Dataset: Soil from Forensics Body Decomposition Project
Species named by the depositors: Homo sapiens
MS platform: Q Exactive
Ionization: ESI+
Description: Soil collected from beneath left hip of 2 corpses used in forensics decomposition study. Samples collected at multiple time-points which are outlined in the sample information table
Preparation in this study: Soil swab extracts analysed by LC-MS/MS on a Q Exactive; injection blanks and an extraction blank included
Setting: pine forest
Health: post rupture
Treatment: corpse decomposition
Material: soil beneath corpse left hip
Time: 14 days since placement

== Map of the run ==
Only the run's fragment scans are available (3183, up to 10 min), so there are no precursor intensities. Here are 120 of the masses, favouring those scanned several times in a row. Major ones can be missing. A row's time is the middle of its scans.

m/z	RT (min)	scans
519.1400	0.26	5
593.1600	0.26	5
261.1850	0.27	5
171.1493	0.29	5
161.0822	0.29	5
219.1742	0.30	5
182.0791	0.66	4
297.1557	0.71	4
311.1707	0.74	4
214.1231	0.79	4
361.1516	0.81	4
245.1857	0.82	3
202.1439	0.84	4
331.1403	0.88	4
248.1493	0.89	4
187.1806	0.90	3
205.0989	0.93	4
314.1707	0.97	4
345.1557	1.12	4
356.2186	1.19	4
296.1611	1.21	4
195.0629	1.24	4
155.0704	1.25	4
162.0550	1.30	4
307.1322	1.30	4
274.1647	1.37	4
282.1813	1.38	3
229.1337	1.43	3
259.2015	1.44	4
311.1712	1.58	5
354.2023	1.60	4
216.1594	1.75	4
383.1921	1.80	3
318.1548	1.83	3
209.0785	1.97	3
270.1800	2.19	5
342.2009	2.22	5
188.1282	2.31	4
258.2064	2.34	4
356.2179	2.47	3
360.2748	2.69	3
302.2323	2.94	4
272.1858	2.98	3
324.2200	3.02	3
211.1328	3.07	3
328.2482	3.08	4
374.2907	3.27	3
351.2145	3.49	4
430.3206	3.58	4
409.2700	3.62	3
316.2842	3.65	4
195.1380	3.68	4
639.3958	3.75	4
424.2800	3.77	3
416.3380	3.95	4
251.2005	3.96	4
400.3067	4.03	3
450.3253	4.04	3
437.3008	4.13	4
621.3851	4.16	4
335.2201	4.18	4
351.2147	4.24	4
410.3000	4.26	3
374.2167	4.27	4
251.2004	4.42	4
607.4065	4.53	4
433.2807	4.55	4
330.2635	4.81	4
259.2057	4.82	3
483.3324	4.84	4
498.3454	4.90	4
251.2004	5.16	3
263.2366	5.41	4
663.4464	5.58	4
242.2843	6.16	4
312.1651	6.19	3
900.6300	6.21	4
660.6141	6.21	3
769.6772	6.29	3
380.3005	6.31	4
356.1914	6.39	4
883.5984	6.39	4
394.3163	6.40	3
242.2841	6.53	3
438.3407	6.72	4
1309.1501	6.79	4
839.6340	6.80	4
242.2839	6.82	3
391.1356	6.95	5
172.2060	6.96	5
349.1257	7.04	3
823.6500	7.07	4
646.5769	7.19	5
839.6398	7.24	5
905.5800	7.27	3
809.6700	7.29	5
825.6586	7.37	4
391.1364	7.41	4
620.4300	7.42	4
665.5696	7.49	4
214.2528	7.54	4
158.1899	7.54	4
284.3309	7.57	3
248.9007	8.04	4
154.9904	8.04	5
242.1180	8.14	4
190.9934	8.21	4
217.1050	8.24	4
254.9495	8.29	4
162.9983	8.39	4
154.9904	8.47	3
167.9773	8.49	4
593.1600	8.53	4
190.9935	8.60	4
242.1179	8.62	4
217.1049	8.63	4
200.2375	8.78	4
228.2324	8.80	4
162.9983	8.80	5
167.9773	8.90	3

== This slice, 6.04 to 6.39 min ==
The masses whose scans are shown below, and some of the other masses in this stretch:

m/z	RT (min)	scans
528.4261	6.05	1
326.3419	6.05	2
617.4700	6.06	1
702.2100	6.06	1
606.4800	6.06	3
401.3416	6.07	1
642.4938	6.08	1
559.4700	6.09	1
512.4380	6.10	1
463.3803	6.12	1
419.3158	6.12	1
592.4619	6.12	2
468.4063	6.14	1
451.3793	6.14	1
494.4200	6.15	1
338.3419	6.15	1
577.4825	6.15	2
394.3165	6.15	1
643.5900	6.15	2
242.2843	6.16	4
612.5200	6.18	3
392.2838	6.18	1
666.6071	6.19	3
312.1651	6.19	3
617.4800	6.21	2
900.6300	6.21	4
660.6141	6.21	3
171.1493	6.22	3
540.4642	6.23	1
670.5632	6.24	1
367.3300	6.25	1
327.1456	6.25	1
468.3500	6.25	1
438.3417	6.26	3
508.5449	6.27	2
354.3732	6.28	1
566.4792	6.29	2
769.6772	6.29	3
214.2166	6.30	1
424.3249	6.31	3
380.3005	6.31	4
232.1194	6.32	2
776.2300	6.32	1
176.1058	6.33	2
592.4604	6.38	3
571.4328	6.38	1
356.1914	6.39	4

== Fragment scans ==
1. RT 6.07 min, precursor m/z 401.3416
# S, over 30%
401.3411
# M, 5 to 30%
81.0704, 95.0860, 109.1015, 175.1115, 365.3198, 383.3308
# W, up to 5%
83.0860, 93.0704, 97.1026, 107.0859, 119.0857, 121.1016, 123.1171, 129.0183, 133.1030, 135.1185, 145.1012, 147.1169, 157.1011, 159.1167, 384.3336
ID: Likely 7-Oxocholesterol, CC(C)CCCC(C)C1CCC2C3C(=O)C=C4CC(O)CCC4(C)C3CCC12C or a close isomer (C27H44O2, [M+H]+). Estimated probability 0.74. Likely class: Steroids and steroid derivatives.
Possible structures for C27H44O2 [M+H]+ (probability):
  7-Oxocholesterol, CC(C)CCCC(C)C1CCC2C3C(=O)C=C4CC(O)CCC4(C)C3CCC12C, p=0.44
  CC(C)CCCC(C)C1CCC2C3C(=O)C4OC45CCCCC5(C)C3CCC12C, p=0.06
  7-Dehydrocholesterol 5,6-oxide, CC(C)CCCC(C)C1CCC2C3=CC4OC45CC(O)CCC5(C)C3CCC21C, p=0.04
  other, p=0.46
Assigned peaks:
  81.0704 C6H9+
  83.0860 C6H11+
  93.0704 C7H9+
  95.0860 C7H11+
  107.0859 C8H11+
  109.1015 C8H13+
  119.0857 C9H11+
  123.1171 C9H15+
  145.1012 C11H13+
  147.1169 C11H15+
  157.1011 C12H13+
  159.1167 C12H15+
  175.1115 C12H15O+
  365.3198 C27H41+ loss of 2 H2O
  383.3308 C27H43O+ loss of H2O
  401.3411 C27H45O2+ (precursor)

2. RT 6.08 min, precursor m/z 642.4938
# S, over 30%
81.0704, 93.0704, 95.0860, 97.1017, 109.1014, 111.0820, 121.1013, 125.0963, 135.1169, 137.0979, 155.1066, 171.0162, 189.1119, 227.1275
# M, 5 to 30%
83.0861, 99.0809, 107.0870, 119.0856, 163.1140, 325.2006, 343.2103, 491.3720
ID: Tentative composition C36H68NO8+. Estimated probability 0.69.
Assigned peaks:
  81.0704 C6H9+
  83.0861 C6H11+
  93.0704 C7H9+
  95.0860 C7H11+
  97.1017 C7H13+
  99.0809 C6H11O+
  109.1014 C8H13+
  119.0856 C9H11+
  135.1169 C10H15+
  155.1066 C9H15O2+
  171.0162 C6H5NO5+•
  189.1119 C9H17O4+
  227.1275 C12H19O4+
  325.2006 C18H29O5+

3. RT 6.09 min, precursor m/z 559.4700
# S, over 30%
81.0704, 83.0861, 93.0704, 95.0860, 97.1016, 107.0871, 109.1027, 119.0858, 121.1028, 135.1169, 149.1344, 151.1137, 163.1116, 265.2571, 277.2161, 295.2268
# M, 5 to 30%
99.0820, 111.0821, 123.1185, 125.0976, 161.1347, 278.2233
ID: Ion formula C36H63O4+; adduct and structure open.

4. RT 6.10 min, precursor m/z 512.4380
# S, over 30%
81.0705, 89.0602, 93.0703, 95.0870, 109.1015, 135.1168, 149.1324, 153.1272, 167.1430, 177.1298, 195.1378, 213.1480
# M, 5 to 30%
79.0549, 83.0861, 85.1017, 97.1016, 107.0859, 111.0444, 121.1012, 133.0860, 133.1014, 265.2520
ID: By mass alone: 149.1324 C11H17+, 135.1168 C10H15+, 111.0444 C6H7O2+, 109.1015 C8H13+, 107.0859 C8H11+, 97.1016 C7H13+, 93.0703 C7H9+, 89.0602 C4H9O2+, 85.1017 C6H13+, 83.0861 C6H11+, 81.0705 C6H9+, 79.0549 C6H7+. Commonly read as 89.0602 (polyethylene glycol unit), though other structures fit.

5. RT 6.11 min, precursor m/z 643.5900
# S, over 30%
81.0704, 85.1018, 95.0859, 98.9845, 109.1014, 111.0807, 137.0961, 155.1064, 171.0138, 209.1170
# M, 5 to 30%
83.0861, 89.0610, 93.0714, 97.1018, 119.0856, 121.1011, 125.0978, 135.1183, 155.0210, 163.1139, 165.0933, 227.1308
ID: By mass alone: 137.0961 C9H13O+, 119.0856 C9H11+, 111.0807 C7H11O+, 109.1014 C8H13+, 97.1018 C7H13+, 95.0859 C7H11+, 85.1018 C6H13+, 83.0861 C6H11+, 81.0704 C6H9+.

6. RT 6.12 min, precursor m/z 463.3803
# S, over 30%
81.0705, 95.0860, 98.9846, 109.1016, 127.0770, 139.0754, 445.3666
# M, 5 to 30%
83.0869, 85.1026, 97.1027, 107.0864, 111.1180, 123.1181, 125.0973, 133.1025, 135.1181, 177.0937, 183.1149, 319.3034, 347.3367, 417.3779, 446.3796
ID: By mass alone: 109.1016 C8H13+, 95.0860 C7H11+, 81.0705 C6H9+.

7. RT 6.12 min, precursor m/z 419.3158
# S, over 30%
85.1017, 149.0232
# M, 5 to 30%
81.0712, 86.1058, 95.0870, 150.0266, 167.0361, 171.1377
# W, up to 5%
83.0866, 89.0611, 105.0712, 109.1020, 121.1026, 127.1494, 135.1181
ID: [M+H]+ of C26H42O4; a weak lead is Diisononyl phthalate, CC(C)CCCCCCOC(=O)c1ccccc1C(=O)OCCCCCCC(C)C or something close to it. Estimated probability 0.60. Likely class: Benzene and substituted derivatives. A better scan would help confirm this.
Assigned peaks:
  85.1017 C6H13+
  149.0232 C8H5O3+
  171.1377 C10H19O2+

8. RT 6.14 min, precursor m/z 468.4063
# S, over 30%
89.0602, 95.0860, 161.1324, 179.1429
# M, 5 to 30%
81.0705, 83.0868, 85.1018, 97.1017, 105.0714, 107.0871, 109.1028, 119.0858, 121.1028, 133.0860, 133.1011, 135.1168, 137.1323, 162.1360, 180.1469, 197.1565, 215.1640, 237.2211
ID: By mass alone: 161.1324 C12H17+, 137.1323 C10H17+, 135.1168 C10H15+, 119.0858 C9H11+, 97.1017 C7H13+, 95.0860 C7H11+, 89.0602 C4H9O2+, 85.1018 C6H13+, 81.0705 C6H9+. Commonly read as 89.0602 (polyethylene glycol unit), though other structures fit.

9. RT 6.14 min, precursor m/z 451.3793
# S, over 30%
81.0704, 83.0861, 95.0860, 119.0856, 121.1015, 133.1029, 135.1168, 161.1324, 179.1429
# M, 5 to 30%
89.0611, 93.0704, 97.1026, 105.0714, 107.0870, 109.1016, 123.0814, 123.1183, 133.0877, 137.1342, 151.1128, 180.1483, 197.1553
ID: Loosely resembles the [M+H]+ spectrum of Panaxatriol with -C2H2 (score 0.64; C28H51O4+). Formula candidates: C28H51O4+ 0.35. By mass alone: 161.1324 C12H17+, 135.1168 C10H15+, 119.0856 C9H11+, 109.1016 C8H13+, 95.0860 C7H11+, 93.0704 C7H9+, 83.0861 C6H11+, 81.0704 C6H9+.

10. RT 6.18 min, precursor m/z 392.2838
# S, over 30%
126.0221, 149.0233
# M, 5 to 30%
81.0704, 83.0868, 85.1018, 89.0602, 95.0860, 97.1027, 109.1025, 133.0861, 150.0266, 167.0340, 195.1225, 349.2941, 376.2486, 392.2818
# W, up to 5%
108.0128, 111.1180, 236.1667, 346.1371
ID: [M+H]+ of C20H41NO4S; a weak lead is Tau-C18:0, CCCCCCCCCCCCCCCCCC(=O)NCCS(=O)(=O)O or something close to it. Estimated probability 0.61. Likely class: Fatty Acyls.
Possible structures for C20H41NO4S [M+H]+ (probability):
  Tau-C18:0, CCCCCCCCCCCCCCCCCC(=O)NCCS(=O)(=O)O, p=0.20
  other, p=0.80
Assigned peaks:
  81.0704 C6H9+
  85.1018 C6H13+
  95.0860 C7H11+
  126.0221 C2H8NO3S+
  392.2818 C20H42NO4S+ (precursor)

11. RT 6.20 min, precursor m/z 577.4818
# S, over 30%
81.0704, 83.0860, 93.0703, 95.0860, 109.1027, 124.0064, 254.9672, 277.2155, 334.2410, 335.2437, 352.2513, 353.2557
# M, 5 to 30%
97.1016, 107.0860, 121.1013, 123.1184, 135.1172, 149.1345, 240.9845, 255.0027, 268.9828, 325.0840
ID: Tentative composition C36H65O5+. Some main peaks are unassigned, so the spectrum may be mixed.

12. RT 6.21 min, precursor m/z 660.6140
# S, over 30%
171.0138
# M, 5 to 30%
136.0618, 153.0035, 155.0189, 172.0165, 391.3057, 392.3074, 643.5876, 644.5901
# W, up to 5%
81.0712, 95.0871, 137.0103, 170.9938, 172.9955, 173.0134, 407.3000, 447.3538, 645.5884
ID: Precursor loses NH3 to 643.5876. By mass alone: 136.0618 C5H6N5+.

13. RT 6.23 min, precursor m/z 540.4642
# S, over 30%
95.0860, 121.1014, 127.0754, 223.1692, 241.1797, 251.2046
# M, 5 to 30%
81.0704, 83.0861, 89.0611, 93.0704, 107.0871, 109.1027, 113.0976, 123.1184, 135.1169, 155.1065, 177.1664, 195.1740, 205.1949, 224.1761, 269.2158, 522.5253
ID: By mass alone: 135.1169 C10H15+, 127.0754 C7H11O2+, 95.0860 C7H11+, 93.0704 C7H9+, 83.0861 C6H11+, 81.0704 C6H9+.

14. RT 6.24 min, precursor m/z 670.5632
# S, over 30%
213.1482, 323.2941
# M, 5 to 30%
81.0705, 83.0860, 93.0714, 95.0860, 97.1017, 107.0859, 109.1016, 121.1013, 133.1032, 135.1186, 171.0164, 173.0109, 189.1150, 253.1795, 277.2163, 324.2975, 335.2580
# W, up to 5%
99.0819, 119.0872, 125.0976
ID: Likely formula C39H72O7 ([M+NH4]+, ion C39H76NO7+). Estimated probability 0.88.
Assigned peaks:
  81.0705 C6H9+
  83.0860 C6H11+
  95.0860 C7H11+
  97.1017 C7H13+
  107.0859 C8H11+
  109.1016 C8H13+
  213.1482 C12H21O3+
  253.1795 C15H25O3+
  277.2163 C18H29O2+
  323.2941 C21H39O2+
  335.2580 C21H35O3+

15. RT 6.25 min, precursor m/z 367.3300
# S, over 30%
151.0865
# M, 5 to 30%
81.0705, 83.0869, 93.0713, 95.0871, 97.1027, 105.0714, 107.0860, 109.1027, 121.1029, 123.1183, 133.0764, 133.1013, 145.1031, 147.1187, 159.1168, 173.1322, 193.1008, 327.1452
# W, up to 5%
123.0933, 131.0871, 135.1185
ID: By mass alone: 159.1168 C12H15+, 151.0865 C8H11N2O+, 133.0764 C8H9N2+, 107.0860 C8H11+, 81.0705 C6H9+.

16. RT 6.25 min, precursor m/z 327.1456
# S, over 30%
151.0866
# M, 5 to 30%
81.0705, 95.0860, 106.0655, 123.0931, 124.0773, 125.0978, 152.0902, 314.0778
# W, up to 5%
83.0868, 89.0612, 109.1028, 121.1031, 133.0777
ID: Formula candidates: C17H19N4O3+ 0.17. By mass alone: 151.0866 C8H11N2O+, 106.0655 C7H8N+, 95.0860 C7H11+, 81.0705 C6H9+.

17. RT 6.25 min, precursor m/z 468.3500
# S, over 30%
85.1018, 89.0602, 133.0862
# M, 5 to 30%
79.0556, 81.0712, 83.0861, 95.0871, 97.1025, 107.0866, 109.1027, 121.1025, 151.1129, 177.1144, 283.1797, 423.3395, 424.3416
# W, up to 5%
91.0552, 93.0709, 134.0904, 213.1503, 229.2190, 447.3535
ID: By mass alone: 89.0602 C4H9O2+, 85.1018 C6H13+, 83.0861 C6H11+. Commonly read as 89.0602 (polyethylene glycol unit), though other structures fit.

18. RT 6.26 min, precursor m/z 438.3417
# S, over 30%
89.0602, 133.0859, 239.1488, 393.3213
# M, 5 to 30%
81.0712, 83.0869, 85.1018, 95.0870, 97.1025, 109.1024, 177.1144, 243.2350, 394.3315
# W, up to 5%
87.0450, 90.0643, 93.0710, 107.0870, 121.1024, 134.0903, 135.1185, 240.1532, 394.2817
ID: Tentative composition C22H48NO7+. The call may need more than this one scan. Estimated probability 0.54.
Assigned peaks:
  85.1018 C6H13+
  87.0450 C4H7O2+
  89.0602 C4H9O2+
  177.1144 C11H15NO+•
  239.1488 C10H23O6+ loss of C12H25NO
  393.3213 C21H45O6+ loss of CH3NO

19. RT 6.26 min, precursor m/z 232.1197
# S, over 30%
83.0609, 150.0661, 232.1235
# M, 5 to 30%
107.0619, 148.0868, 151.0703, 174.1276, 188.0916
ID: Likely formula C11H13N5O ([M+H]+, ion C11H14N5O+). A better scan would help confirm this. Estimated probability 0.75.
Assigned peaks:
  83.0609 C4H7N2+ loss of C7H7N3O
  148.0868 C8H10N3+ loss of C3H4N2O
  150.0661 C7H8N3O+ loss of C4H6N2

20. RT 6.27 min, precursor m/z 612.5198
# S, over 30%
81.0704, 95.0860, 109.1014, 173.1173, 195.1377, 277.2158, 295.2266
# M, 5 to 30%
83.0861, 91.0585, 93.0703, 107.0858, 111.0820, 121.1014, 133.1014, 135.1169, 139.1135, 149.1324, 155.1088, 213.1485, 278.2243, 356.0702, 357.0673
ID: Tentative composition C36H70NO6+. Estimated probability 0.65.
Assigned peaks:
  81.0704 C6H9+
  83.0861 C6H11+
  93.0703 C7H9+
  95.0860 C7H11+
  107.0858 C8H11+
  109.1014 C8H13+
  135.1169 C10H15+
  149.1324 C11H17+
  173.1173 C9H17O3+
  195.1377 C12H19O2+
  213.1485 C12H21O3+
  277.2158 C18H29O2+
  278.2243 C18H30O2+•
  295.2266 C18H31O3+

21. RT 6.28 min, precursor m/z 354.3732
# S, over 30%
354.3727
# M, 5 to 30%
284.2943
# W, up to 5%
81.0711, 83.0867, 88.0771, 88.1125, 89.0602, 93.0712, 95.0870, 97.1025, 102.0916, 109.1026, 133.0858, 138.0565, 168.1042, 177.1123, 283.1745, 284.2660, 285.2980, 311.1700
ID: Likely amylamine-C18:0, CCCCCCCCCCCCCCCCCC(=O)NCCCCC or a close isomer (C23H47NO, [M+H]+).

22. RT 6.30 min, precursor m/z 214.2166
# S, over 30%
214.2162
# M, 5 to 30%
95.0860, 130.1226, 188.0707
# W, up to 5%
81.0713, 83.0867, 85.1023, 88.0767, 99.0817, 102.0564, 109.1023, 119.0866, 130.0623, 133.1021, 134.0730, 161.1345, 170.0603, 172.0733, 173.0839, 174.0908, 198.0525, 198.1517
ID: Likely formula C13H27NO ([M+H]+, ion C13H28NO+). Estimated probability 0.76.
Assigned peaks:
  85.1023 C6H13+ loss of C7H15NO
  88.0767 C4H10NO+ loss of C9H18
  95.0860 C7H11+
  109.1023 C8H13+
  130.1226 C7H16NO+ loss of C6H12
  214.2162 C13H28NO+ (precursor)

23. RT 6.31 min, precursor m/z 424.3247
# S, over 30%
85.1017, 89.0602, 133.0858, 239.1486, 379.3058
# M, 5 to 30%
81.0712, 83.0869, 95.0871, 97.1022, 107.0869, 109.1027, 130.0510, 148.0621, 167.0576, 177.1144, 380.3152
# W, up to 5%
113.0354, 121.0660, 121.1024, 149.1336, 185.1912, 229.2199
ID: By mass alone: 148.0621 C6H6N5+, 89.0602 C4H9O2+, 85.1017 C6H13+. Commonly read as 89.0602 (polyethylene glycol unit), though other structures fit.

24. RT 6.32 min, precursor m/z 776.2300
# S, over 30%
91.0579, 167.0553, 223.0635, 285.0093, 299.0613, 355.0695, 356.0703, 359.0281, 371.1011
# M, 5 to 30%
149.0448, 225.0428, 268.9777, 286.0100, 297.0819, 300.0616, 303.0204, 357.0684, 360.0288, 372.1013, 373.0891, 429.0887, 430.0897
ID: Reads as siloxane background ion. Estimated probability 0.95.

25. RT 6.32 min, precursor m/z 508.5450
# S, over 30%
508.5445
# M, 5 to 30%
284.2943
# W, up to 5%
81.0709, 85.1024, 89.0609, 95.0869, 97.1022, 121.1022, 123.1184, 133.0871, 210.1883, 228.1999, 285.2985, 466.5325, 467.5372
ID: Ion formula C34H70NO+; adduct and structure open.

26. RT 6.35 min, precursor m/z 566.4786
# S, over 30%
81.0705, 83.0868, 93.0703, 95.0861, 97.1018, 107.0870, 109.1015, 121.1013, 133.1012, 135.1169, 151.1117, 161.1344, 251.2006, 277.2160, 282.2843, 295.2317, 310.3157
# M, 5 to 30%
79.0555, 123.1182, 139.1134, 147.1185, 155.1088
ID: Tentative composition C34H64NO5+. Estimated probability 0.59.
Assigned peaks:
  81.0705 C6H9+
  93.0703 C7H9+
  95.0861 C7H11+
  97.1018 C7H13+
  109.1015 C8H13+
  135.1169 C10H15+
  151.1117 C10H15O+
  251.2006 C16H27O2+
  277.2160 C18H29O2+

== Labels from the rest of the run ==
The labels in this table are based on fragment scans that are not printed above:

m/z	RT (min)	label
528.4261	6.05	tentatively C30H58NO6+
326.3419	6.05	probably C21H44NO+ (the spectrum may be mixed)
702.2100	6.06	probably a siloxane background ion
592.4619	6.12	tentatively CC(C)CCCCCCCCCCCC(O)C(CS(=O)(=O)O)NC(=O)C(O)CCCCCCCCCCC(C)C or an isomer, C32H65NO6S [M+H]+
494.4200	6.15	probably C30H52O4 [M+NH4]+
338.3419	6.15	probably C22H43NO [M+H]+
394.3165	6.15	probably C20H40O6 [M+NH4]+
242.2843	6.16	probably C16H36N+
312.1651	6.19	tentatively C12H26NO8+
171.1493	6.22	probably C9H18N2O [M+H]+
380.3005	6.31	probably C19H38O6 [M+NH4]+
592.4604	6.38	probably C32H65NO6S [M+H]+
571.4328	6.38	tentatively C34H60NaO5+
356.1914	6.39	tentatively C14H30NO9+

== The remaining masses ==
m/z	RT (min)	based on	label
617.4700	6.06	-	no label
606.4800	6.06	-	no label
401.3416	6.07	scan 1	likely 7-Oxocholesterol or an isomer, C27H44O2 [M+H]+
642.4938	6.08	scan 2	tentatively C36H68NO8+
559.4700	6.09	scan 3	probably C36H63O4+
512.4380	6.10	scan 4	no label
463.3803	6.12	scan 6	no label
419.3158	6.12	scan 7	tentatively Diisononyl phthalate or an isomer, C26H42O4 [M+H]+, usually a lab contaminant
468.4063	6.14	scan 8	no label
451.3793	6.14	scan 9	no label
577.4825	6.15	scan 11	tentatively C36H65O5+ (the spectrum may be mixed)
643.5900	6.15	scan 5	no label
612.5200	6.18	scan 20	tentatively C36H70NO6+
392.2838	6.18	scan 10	tentatively Tau-C18:0 or an isomer, C20H41NO4S [M+H]+
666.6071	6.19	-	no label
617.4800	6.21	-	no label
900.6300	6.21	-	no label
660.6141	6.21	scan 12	no label
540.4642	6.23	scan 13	no label
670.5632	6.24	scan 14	probably C39H72O7 [M+NH4]+
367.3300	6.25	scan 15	no label
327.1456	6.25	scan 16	no label
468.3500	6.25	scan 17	no label
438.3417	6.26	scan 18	tentatively C22H48NO7+
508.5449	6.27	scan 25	probably C34H70NO+
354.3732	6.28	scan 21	likely amylamine-C18:0 or an isomer, C23H47NO [M+H]+
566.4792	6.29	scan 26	tentatively C34H64NO5+
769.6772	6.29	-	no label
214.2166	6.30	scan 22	probably C13H27NO [M+H]+
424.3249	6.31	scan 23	no label
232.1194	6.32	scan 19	probably C11H13N5O [M+H]+
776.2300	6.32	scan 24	probably a siloxane background ion
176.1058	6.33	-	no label